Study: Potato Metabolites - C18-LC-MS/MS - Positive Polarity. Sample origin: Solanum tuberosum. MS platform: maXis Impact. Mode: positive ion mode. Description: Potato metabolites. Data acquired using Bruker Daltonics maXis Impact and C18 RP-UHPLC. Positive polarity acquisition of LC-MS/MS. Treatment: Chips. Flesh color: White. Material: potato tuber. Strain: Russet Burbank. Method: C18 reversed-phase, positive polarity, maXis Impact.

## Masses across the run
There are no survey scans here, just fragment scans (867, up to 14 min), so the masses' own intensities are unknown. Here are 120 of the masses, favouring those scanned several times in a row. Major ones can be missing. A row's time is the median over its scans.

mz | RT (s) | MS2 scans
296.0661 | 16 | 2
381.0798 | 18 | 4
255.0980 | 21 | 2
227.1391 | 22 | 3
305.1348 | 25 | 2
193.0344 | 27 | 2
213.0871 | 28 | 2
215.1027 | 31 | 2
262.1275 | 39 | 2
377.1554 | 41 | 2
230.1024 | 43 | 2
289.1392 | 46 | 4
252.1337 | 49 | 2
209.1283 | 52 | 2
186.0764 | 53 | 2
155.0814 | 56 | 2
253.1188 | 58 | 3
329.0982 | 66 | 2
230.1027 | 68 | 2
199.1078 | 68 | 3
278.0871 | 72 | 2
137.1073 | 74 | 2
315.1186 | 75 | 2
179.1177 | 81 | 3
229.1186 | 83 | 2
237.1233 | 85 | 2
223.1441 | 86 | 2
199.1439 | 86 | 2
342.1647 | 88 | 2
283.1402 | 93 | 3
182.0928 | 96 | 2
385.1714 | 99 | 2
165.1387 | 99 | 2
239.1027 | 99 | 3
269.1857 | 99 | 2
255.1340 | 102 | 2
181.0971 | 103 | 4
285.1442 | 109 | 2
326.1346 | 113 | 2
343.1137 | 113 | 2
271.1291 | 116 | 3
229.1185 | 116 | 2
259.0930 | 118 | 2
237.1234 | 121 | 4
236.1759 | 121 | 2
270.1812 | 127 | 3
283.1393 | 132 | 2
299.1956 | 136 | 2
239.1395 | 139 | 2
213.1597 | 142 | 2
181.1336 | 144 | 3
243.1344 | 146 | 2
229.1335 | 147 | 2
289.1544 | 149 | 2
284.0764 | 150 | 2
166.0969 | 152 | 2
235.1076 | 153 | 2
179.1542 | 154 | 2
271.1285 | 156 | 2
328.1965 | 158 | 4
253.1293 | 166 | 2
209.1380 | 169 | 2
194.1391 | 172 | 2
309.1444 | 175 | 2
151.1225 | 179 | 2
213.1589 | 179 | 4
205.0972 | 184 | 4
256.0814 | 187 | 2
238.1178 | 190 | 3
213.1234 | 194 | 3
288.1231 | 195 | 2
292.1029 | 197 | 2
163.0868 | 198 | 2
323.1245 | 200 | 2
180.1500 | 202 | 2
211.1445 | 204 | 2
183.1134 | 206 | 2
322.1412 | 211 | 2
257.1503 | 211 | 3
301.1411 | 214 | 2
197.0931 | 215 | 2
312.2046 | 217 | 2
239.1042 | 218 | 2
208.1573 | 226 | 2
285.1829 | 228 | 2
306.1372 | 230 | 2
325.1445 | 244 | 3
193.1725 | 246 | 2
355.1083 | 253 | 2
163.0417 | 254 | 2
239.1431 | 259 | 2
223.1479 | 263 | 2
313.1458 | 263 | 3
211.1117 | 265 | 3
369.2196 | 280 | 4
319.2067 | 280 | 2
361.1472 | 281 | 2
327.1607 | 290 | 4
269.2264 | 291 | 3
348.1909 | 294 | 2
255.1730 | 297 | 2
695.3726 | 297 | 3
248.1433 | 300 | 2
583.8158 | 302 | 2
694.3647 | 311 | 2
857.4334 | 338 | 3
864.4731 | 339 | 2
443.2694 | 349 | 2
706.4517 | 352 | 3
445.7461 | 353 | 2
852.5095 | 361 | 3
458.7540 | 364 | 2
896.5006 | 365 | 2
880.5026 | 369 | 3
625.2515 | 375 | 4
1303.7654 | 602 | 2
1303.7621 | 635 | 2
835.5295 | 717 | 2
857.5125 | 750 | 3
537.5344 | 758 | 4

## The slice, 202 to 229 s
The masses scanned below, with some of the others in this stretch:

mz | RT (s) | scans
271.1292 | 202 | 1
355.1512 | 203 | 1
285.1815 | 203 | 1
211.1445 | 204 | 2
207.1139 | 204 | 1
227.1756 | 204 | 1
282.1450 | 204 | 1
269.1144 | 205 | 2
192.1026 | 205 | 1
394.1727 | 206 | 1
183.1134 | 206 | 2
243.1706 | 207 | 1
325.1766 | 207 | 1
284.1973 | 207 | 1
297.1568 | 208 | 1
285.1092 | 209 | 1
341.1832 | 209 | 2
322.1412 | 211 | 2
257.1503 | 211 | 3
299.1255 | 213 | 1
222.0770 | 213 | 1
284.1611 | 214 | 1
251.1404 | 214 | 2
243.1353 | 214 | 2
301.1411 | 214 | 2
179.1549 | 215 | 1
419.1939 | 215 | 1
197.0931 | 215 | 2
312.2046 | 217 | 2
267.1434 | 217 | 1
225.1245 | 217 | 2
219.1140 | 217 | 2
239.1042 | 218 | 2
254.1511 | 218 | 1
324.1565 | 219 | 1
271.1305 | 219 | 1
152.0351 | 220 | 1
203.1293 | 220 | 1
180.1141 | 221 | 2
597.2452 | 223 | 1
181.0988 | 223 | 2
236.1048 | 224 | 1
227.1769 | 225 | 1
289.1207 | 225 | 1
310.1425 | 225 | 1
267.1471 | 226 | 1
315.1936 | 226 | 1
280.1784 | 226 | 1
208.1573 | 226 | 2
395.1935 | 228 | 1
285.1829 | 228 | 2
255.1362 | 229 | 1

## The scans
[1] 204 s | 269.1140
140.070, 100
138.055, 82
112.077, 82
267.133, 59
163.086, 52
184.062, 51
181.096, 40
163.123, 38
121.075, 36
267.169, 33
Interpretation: Neutral losses: C5H7NO3 to 140.070. Low-mass fragments fit 112.077 C6H10NO+. Candidate ion formulas, none certain: C12H17N2O5+, score 0.17. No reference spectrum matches.

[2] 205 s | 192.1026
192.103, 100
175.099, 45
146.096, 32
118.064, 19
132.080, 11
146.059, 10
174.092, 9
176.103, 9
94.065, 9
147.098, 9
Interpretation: Ion formula C11H14NO2+; adduct and structure open.
Annotated peaks:
  94.065 = C6H8N+ (C5H6O2 lost)
  118.064 = C8H8N+ (C3H6O2 lost)
  132.080 = C9H10N+ (C2H4O2 lost)
  146.059 = C9H8NO+ (C2H6O lost)
  146.096 = C10H12N+ (CH2O2 lost)
  174.092 = C11H12NO+ (H2O lost)
  175.099 = C11H13NO+•
  192.103 = C11H14NO2+ (precursor)

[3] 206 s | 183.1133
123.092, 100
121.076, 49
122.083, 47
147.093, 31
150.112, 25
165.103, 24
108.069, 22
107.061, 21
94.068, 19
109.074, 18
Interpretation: Ion C9H15N2O2+, likely [M+H]+ of C9H14N2O2; structure open.
Annotated peaks:
  107.061 = C6H7N2+ (C3H8O2 lost)
  121.076 = C7H9N2+ (C2H6O2 lost)
  122.083 = C7H10N2+•
  123.092 = C7H11N2+ (C2H4O2 lost)
  165.103 = C9H13N2O+ (H2O lost)

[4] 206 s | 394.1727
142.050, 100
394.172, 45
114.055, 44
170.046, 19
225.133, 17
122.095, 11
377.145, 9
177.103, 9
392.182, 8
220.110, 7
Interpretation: Ion C17H24N5O6+, likely [M+H]+ of C17H23N5O6; structure open. Class: Carboxylic acids and derivatives.
Annotated peaks:
  114.055 = C5H8NO2+
  122.095 = C8H12N+
  142.050 = C6H8NO3+
  177.103 = C10H13N2O+
  377.145 = C17H21N4O6+ (NH3 lost)
  394.172 = C17H24N5O6+ (precursor)

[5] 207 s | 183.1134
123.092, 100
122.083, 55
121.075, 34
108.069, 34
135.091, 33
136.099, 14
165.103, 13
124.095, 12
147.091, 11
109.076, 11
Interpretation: Ion formula C9H15N2O2+; adduct and structure open. Class: Diazines.
Annotated peaks:
  108.069 = C6H8N2+•
  109.076 = C6H9N2+ (C3H6O2 lost)
  121.075 = C7H9N2+ (C2H6O2 lost)
  122.083 = C7H10N2+•
  123.092 = C7H11N2+ (C2H4O2 lost)
  136.099 = C8H12N2+•
  165.103 = C9H13N2O+ (H2O lost)

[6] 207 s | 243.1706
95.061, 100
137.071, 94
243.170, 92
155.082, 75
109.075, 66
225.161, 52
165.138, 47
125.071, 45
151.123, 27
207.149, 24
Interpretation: Ion formula probably C12H23N2O3+.
Annotated peaks:
  95.061 = C5H7N2+
  109.075 = C6H9N2+
  125.071 = C6H9N2O+
  151.123 = C9H15N2+ (C3H8O3 lost)
  155.082 = C7H11N2O2+ (C5H12O lost)
  165.138 = C10H17N2+ (C2H6O3 lost)
  207.149 = C12H19N2O+ (2 H2O lost)
  225.161 = C12H21N2O2+ (H2O lost)
  243.170 = C12H23N2O3+ (precursor)

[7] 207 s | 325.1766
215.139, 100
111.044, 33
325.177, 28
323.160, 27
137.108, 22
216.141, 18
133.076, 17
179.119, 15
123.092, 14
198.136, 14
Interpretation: Neutral losses: C6H10O4 to 179.119. Low-mass fragments fit 137.108 C8H13N2+, 123.092 C7H11N2+. Formula: undetermined. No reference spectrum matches.

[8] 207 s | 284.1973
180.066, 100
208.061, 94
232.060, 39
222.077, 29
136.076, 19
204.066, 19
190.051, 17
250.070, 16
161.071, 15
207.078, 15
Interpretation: Ion formula C14H26N3O3+; adduct and structure open. A better scan would help confirm this. Much of the strong signal is not assigned to this ion.

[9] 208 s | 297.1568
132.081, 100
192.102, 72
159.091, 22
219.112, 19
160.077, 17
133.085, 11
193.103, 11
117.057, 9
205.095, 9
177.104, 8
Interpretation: Ion formula probably C13H21N4O4+.
Annotated peaks:
  132.081 = C9H10N+
  159.091 = C10H11N2+
  192.102 = C11H14NO2+
  219.112 = C12H15N2O2+ (CH6N2O2 lost)
Possible structures for C13H20N4O4 [M+H]+ (probability):
  COC(=O)C(CCCNC(=N)N)n1c(C=O)ccc1CO (in silico): 15%
  other: 85%

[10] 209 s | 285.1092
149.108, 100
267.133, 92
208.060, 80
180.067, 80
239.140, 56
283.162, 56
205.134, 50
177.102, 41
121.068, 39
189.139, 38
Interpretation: Formula: undetermined. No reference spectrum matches.

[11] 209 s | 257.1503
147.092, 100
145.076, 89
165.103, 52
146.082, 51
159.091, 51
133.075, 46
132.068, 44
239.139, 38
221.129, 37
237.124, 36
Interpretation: Tentatively 4-[5-(3,4-dihydroxybutyl)pyrazin-2-yl]butane-1,2-diol, OCC(O)CCc1cnc(CCC(O)CO)cn1 or a related isomer (C12H20N2O4, [M+H]+). Class: Diazines.
Annotated peaks:
  132.068 = C8H8N2+•
  133.075 = C8H9N2+
  145.076 = C9H9N2+
  146.082 = C6H12NO3+
  159.091 = C10H11N2+
  165.103 = C9H13N2O+ (C3H8O3 lost)
  221.129 = C12H17N2O2+ (2 H2O lost)
  239.139 = C12H19N2O3+ (H2O lost)
Possible structures for C12H20N2O4 [M+H]+ (probability):
  4-[5-(3,4-dihydroxybutyl)pyrazin-2-yl]butane-1,2-diol, OCC(O)CCc1cnc(CCC(O)CO)cn1: 12%
  other: 88%

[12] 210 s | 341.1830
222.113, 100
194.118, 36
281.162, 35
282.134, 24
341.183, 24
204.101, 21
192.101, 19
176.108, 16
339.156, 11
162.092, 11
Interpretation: Neutral losses: C2H4O2 to 281.162. Candidate ion formulas, none certain: C15H25N4O5+, score 0.21. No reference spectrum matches.

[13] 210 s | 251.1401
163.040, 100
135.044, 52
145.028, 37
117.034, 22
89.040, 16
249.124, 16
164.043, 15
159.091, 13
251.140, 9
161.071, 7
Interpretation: [M+H]+ of C13H18N2O3, probably Caffeoyl putrescin, NCCCCNC(=O)C=Cc1ccc(O)c(O)c1. Class: Cinnamic acids and derivatives.
Annotated peaks:
  89.040 = C7H5+
  117.034 = C8H5O+
  135.044 = C8H7O2+ from *C=Cc1ccc(O)c(O)c1
  159.091 = C10H11N2+ (C3H8O3 lost)
  161.071 = C9H9N2O+ (C4H10O2 lost)
  163.040 = C9H7O3+ caffeoyl acylium
  251.140 = C13H19N2O3+ (precursor)
Possible structures for C13H18N2O3 [M+H]+ (probability):
  Caffeoyl putrescin, NCCCCNC(=O)C=Cc1ccc(O)c(O)c1: 83%
  other: 17%

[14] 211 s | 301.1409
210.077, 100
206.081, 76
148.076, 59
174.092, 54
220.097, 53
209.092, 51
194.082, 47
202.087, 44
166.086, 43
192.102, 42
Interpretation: Ion formula C13H21N2O6+; adduct and structure open.
Annotated peaks:
  148.076 = C9H10NO+
  166.086 = C9H12NO2+
  174.092 = C11H12NO+
  192.102 = C11H14NO2+
  194.082 = C10H12NO3+
  202.087 = C12H12NO2+
  206.081 = C11H12NO3+
  209.092 = C10H13N2O3+ (C3H8O3 lost)
  210.077 = C10H12NO4+ (C3H9NO2 lost)
  220.097 = C12H14NO3+

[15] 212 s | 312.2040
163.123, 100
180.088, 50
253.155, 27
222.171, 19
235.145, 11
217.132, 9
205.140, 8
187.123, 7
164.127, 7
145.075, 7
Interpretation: Formula: undetermined. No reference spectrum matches.

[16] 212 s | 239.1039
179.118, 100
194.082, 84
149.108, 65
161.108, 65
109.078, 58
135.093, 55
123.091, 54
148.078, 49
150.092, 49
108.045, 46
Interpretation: Ion formula probably C11H15N2O4+. This spectrum alone may not be enough to confirm it.
Annotated peaks:
  108.045 = C6H6NO+
  123.091 = C7H11N2+
  149.108 = C9H13N2+ (C2H2O4 lost)
  150.092 = C9H12NO+ (C2H3NO3 lost)
  161.108 = C10H13N2+ (CH2O4 lost)
  194.082 = C10H12NO3+ (CH3NO lost)

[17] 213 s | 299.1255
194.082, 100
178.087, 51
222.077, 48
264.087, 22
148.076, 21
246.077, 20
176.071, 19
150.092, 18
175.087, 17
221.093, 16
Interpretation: Ion formula probably C13H19N2O6+.
Annotated peaks:
  148.076 = C9H10NO+
  150.092 = C9H12NO+
  175.087 = C10H11N2O+
  176.071 = C10H10NO2+
  178.087 = C10H12NO2+
  194.082 = C10H12NO3+
  221.093 = C11H13N2O3+ (C2H6O3 lost)
  222.077 = C11H12NO4+ (C2H7NO2 lost)
  246.077 = C13H12NO4+ (2 H2O + NH3 lost)
  264.087 = C13H14NO5+ (H2O + NH3 lost)

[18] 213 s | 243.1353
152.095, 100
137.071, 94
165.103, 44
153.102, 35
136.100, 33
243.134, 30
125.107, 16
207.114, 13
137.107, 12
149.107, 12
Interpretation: Ion C11H19N2O4+, likely [M+H]+ of C11H18N2O4; structure open. Class: Diazines.
Annotated peaks:
  125.107 = C7H13N2+
  136.100 = C8H12N2+•
  137.071 = C7H9N2O+
  137.107 = C8H13N2+
  149.107 = C9H13N2+ (C2H6O4 lost)
  152.095 = C8H12N2O+•
  153.102 = C8H13N2O+ (C3H6O3 lost)
  165.103 = C9H13N2O+ (C2H6O3 lost)
  207.114 = C11H15N2O2+ (2 H2O lost)
  243.134 = C11H19N2O4+ (precursor)

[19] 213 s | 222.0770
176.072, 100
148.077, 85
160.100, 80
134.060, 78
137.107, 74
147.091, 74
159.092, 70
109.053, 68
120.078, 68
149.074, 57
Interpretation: Ion formula probably C11H12NO4+. Much of the strong signal is not assigned to this ion.

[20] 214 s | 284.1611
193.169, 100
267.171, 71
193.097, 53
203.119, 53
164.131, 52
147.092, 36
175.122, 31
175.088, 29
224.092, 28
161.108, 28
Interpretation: Neutral losses: C3H9NO2 to 193.097. Formula: undetermined. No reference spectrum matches.

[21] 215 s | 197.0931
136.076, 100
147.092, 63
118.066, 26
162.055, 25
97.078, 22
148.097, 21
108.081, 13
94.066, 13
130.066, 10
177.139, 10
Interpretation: Ion C9H13N2O3+, likely [M+H]+ of C9H12N2O3; structure open. A better scan would help confirm this.
Annotated peaks:
  108.081 = C7H10N+ (C2H3NO3 lost)
  118.066 = C8H8N+ (CH5NO3 lost)
  136.076 = C8H10NO+ (CH3NO2 lost)
  162.055 = C9H8NO2+ (H2O + NH3 lost)

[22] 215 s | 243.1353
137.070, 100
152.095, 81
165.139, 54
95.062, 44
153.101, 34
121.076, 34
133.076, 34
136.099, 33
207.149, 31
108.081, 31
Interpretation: Ion formula probably C11H19N2O4+. Another ion of the same compound would help confirm this.
Annotated peaks:
  108.081 = C7H10N+
  121.076 = C7H9N2+
  133.076 = C8H9N2+
  136.099 = C8H12N2+•
  137.070 = C7H9N2O+
  152.095 = C8H12N2O+•
  165.139 = C10H17N2+ (CH2O4 lost)

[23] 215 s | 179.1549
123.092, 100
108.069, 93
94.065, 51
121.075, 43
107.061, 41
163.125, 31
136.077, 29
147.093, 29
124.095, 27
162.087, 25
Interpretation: Ion C11H19N2+, likely [M+H]+ of C11H18N2; structure open. Much of the strong signal is not assigned to this ion.

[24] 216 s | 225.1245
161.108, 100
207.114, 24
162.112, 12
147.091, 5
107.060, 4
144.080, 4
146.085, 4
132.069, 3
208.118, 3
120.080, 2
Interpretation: Ion C11H17N2O3+, likely [M+H]+ of C11H16N2O3; structure open.
Annotated peaks:
  107.060 = C6H7N2+
  144.080 = C10H10N+
  161.108 = C10H13N2+ (CH2O2 + H2O lost)
  207.114 = C11H15N2O2+ (H2O lost)

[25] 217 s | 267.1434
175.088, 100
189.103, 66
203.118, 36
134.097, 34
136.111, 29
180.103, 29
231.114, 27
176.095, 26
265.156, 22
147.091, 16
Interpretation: Formula: undetermined. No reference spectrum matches.

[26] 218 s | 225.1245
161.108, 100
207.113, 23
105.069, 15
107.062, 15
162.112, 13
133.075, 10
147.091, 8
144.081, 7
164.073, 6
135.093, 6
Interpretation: Ion C11H17N2O3+, likely [M+H]+ of C11H16N2O3; structure open. A better scan would help confirm this.
Annotated peaks:
  105.069 = C8H9+
  133.075 = C8H9N2+ (C3H8O3 lost)
  144.081 = C10H10N+
  161.108 = C10H13N2+ (CH2O2 + H2O lost)
  207.113 = C11H15N2O2+ (H2O lost)

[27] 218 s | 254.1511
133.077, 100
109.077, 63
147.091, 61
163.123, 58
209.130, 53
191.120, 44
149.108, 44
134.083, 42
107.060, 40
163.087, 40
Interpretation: Neutral losses: CH3NO to 209.130, C3H9NO2 to 163.087. Low-mass fragments fit 109.077 C6H9N2+. Candidate ion formulas, none certain: C12H20N3O3+, score 0.40. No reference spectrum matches.

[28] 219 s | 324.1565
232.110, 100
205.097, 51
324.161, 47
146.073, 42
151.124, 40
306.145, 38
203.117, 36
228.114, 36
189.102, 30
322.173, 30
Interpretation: Neutral losses: H2O to 306.145. Candidate ion formulas, none certain: C15H22N3O5+, score 0.08. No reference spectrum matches.

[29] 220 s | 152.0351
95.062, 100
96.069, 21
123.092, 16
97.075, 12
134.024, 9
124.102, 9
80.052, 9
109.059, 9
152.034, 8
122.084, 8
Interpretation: Formula: undetermined. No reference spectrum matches.

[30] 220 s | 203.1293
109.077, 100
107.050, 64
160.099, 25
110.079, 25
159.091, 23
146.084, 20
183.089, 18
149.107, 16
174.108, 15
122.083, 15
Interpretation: Low-mass fragments fit 159.091 C10H11N2+, 149.107 C9H13N2+, 109.077 C6H9N2+. Possible markers: 159.091 (tryptophan immonium). Formula: undetermined. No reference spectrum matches.

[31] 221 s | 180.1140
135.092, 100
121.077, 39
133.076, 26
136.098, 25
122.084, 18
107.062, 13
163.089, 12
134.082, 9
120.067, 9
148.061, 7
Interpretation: Ion C9H14N3O+, likely [M+H]+ of C9H13N3O; structure open. A better scan would help confirm this.
Annotated peaks:
  107.062 = C6H7N2+ (C3H7NO lost)
  122.084 = C7H10N2+•
  133.076 = C8H9N2+ (CH5NO lost)

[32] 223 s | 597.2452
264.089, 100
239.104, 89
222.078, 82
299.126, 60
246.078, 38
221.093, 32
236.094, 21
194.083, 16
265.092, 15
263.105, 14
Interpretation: Ion formula probably C26H37N4O12+.
Annotated peaks:
  194.083 = C10H12NO3+
  221.093 = C11H13N2O3+
  222.078 = C11H12NO4+
  236.094 = C15H12N2O+•
  246.078 = C16H10N2O+•
  264.089 = C16H12N2O2+•

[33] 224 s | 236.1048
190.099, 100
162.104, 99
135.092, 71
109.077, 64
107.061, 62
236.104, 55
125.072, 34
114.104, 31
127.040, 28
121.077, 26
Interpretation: Ion formula C11H14N3O3+; adduct and structure open.
Annotated peaks:
  107.061 = C6H7N2+
  109.077 = C6H9N2+
  121.077 = C7H9N2+
  125.072 = C6H9N2O+
  127.040 = C6H7O3+
  190.099 = C10H12N3O+ (CH2O2 lost)
  236.104 = C11H14N3O3+ (precursor)

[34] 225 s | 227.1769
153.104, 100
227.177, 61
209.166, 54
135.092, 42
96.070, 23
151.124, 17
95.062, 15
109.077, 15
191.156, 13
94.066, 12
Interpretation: Ion formula probably C12H23N2O2+. A better scan would help confirm this.

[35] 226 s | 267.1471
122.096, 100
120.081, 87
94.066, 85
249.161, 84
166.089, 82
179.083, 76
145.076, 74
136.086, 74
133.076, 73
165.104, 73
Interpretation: Ion formula probably C12H19N4O3+. A better scan would help confirm this.

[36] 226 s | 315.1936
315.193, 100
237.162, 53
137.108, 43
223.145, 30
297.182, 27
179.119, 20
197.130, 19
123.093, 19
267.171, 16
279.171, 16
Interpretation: Ion C15H27N2O5+, likely [M+H]+ of C15H26N2O5; structure open.
Annotated peaks:
  137.108 = C8H13N2+
  179.119 = C10H15N2O+
  223.145 = C12H19N2O2+ (C3H8O3 lost)
  267.171 = C14H23N2O3+ (CH4O2 lost)
  279.171 = C15H23N2O3+ (2 H2O lost)
  297.182 = C15H25N2O4+ (H2O lost)
  315.193 = C15H27N2O5+ (precursor)

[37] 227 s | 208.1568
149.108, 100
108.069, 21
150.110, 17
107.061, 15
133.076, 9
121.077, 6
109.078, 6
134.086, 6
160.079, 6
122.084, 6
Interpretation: Ion C10H18N5+, likely [M+H]+ of C10H17N5; structure open.
Annotated peaks:
  107.061 = C6H7N2+
  108.069 = C6H8N2+•
  121.077 = C7H9N2+ (C3H9N3 lost)
  133.076 = C8H9N2+ (C2H9N3 lost)
  149.108 = C9H13N2+ (CH5N3 lost)

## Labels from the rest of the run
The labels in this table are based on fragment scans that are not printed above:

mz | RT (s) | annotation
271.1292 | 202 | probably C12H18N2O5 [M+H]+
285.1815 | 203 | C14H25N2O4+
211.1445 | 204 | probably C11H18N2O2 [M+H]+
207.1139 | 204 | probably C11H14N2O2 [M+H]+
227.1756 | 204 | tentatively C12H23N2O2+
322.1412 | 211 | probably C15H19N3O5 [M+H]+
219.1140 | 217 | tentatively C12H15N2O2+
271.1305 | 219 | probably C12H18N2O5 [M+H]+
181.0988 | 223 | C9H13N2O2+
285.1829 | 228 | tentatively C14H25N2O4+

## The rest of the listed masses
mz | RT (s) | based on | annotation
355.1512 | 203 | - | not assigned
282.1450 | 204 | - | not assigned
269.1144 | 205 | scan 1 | not assigned
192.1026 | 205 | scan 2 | C11H14NO2+
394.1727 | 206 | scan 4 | probably C17H23N5O6 [M+H]+
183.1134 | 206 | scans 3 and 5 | probably C9H14N2O2 [M+H]+
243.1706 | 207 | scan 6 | tentatively C12H23N2O3+
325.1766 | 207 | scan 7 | not assigned
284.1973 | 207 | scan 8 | probably C14H26N3O3+ (the spectrum may be mixed)
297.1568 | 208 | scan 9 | tentatively C13H21N4O4+
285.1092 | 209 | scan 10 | not assigned
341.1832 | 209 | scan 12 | not assigned
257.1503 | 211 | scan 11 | tentatively 4-[5-(3,4-dihydroxybutyl)pyrazin-2-yl]butane-1,2-diol or an isomer, C12H20N2O4 [M+H]+
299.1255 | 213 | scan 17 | tentatively C13H19N2O6+
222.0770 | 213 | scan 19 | tentatively C11H12NO4+ (the spectrum may be mixed)
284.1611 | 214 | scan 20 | not assigned
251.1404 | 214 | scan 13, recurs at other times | likely Caffeoyl putrescin, C13H18N2O3 [M+H]+ (perhaps background, or a peak's tail)
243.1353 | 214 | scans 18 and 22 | probably C11H18N2O4 [M+H]+
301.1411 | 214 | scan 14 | C13H21N2O6+
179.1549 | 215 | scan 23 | probably C11H18N2 [M+H]+ (the spectrum may be mixed)
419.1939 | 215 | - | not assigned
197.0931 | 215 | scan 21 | probably C9H12N2O3 [M+H]+
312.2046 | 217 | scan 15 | not assigned
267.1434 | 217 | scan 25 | not assigned
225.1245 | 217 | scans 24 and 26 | probably C11H16N2O3 [M+H]+
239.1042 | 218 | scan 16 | tentatively C11H15N2O4+
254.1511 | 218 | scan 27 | not assigned
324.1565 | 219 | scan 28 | not assigned
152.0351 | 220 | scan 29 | not assigned
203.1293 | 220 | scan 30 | not assigned
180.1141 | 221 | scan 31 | probably C9H13N3O [M+H]+
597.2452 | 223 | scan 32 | tentatively C26H37N4O12+
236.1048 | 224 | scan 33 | C11H14N3O3+
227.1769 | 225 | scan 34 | tentatively C12H23N2O2+
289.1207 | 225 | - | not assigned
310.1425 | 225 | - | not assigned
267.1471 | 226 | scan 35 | tentatively C12H19N4O3+
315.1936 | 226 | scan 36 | probably C15H26N2O5 [M+H]+
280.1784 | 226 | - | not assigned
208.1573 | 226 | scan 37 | probably C10H17N5 [M+H]+
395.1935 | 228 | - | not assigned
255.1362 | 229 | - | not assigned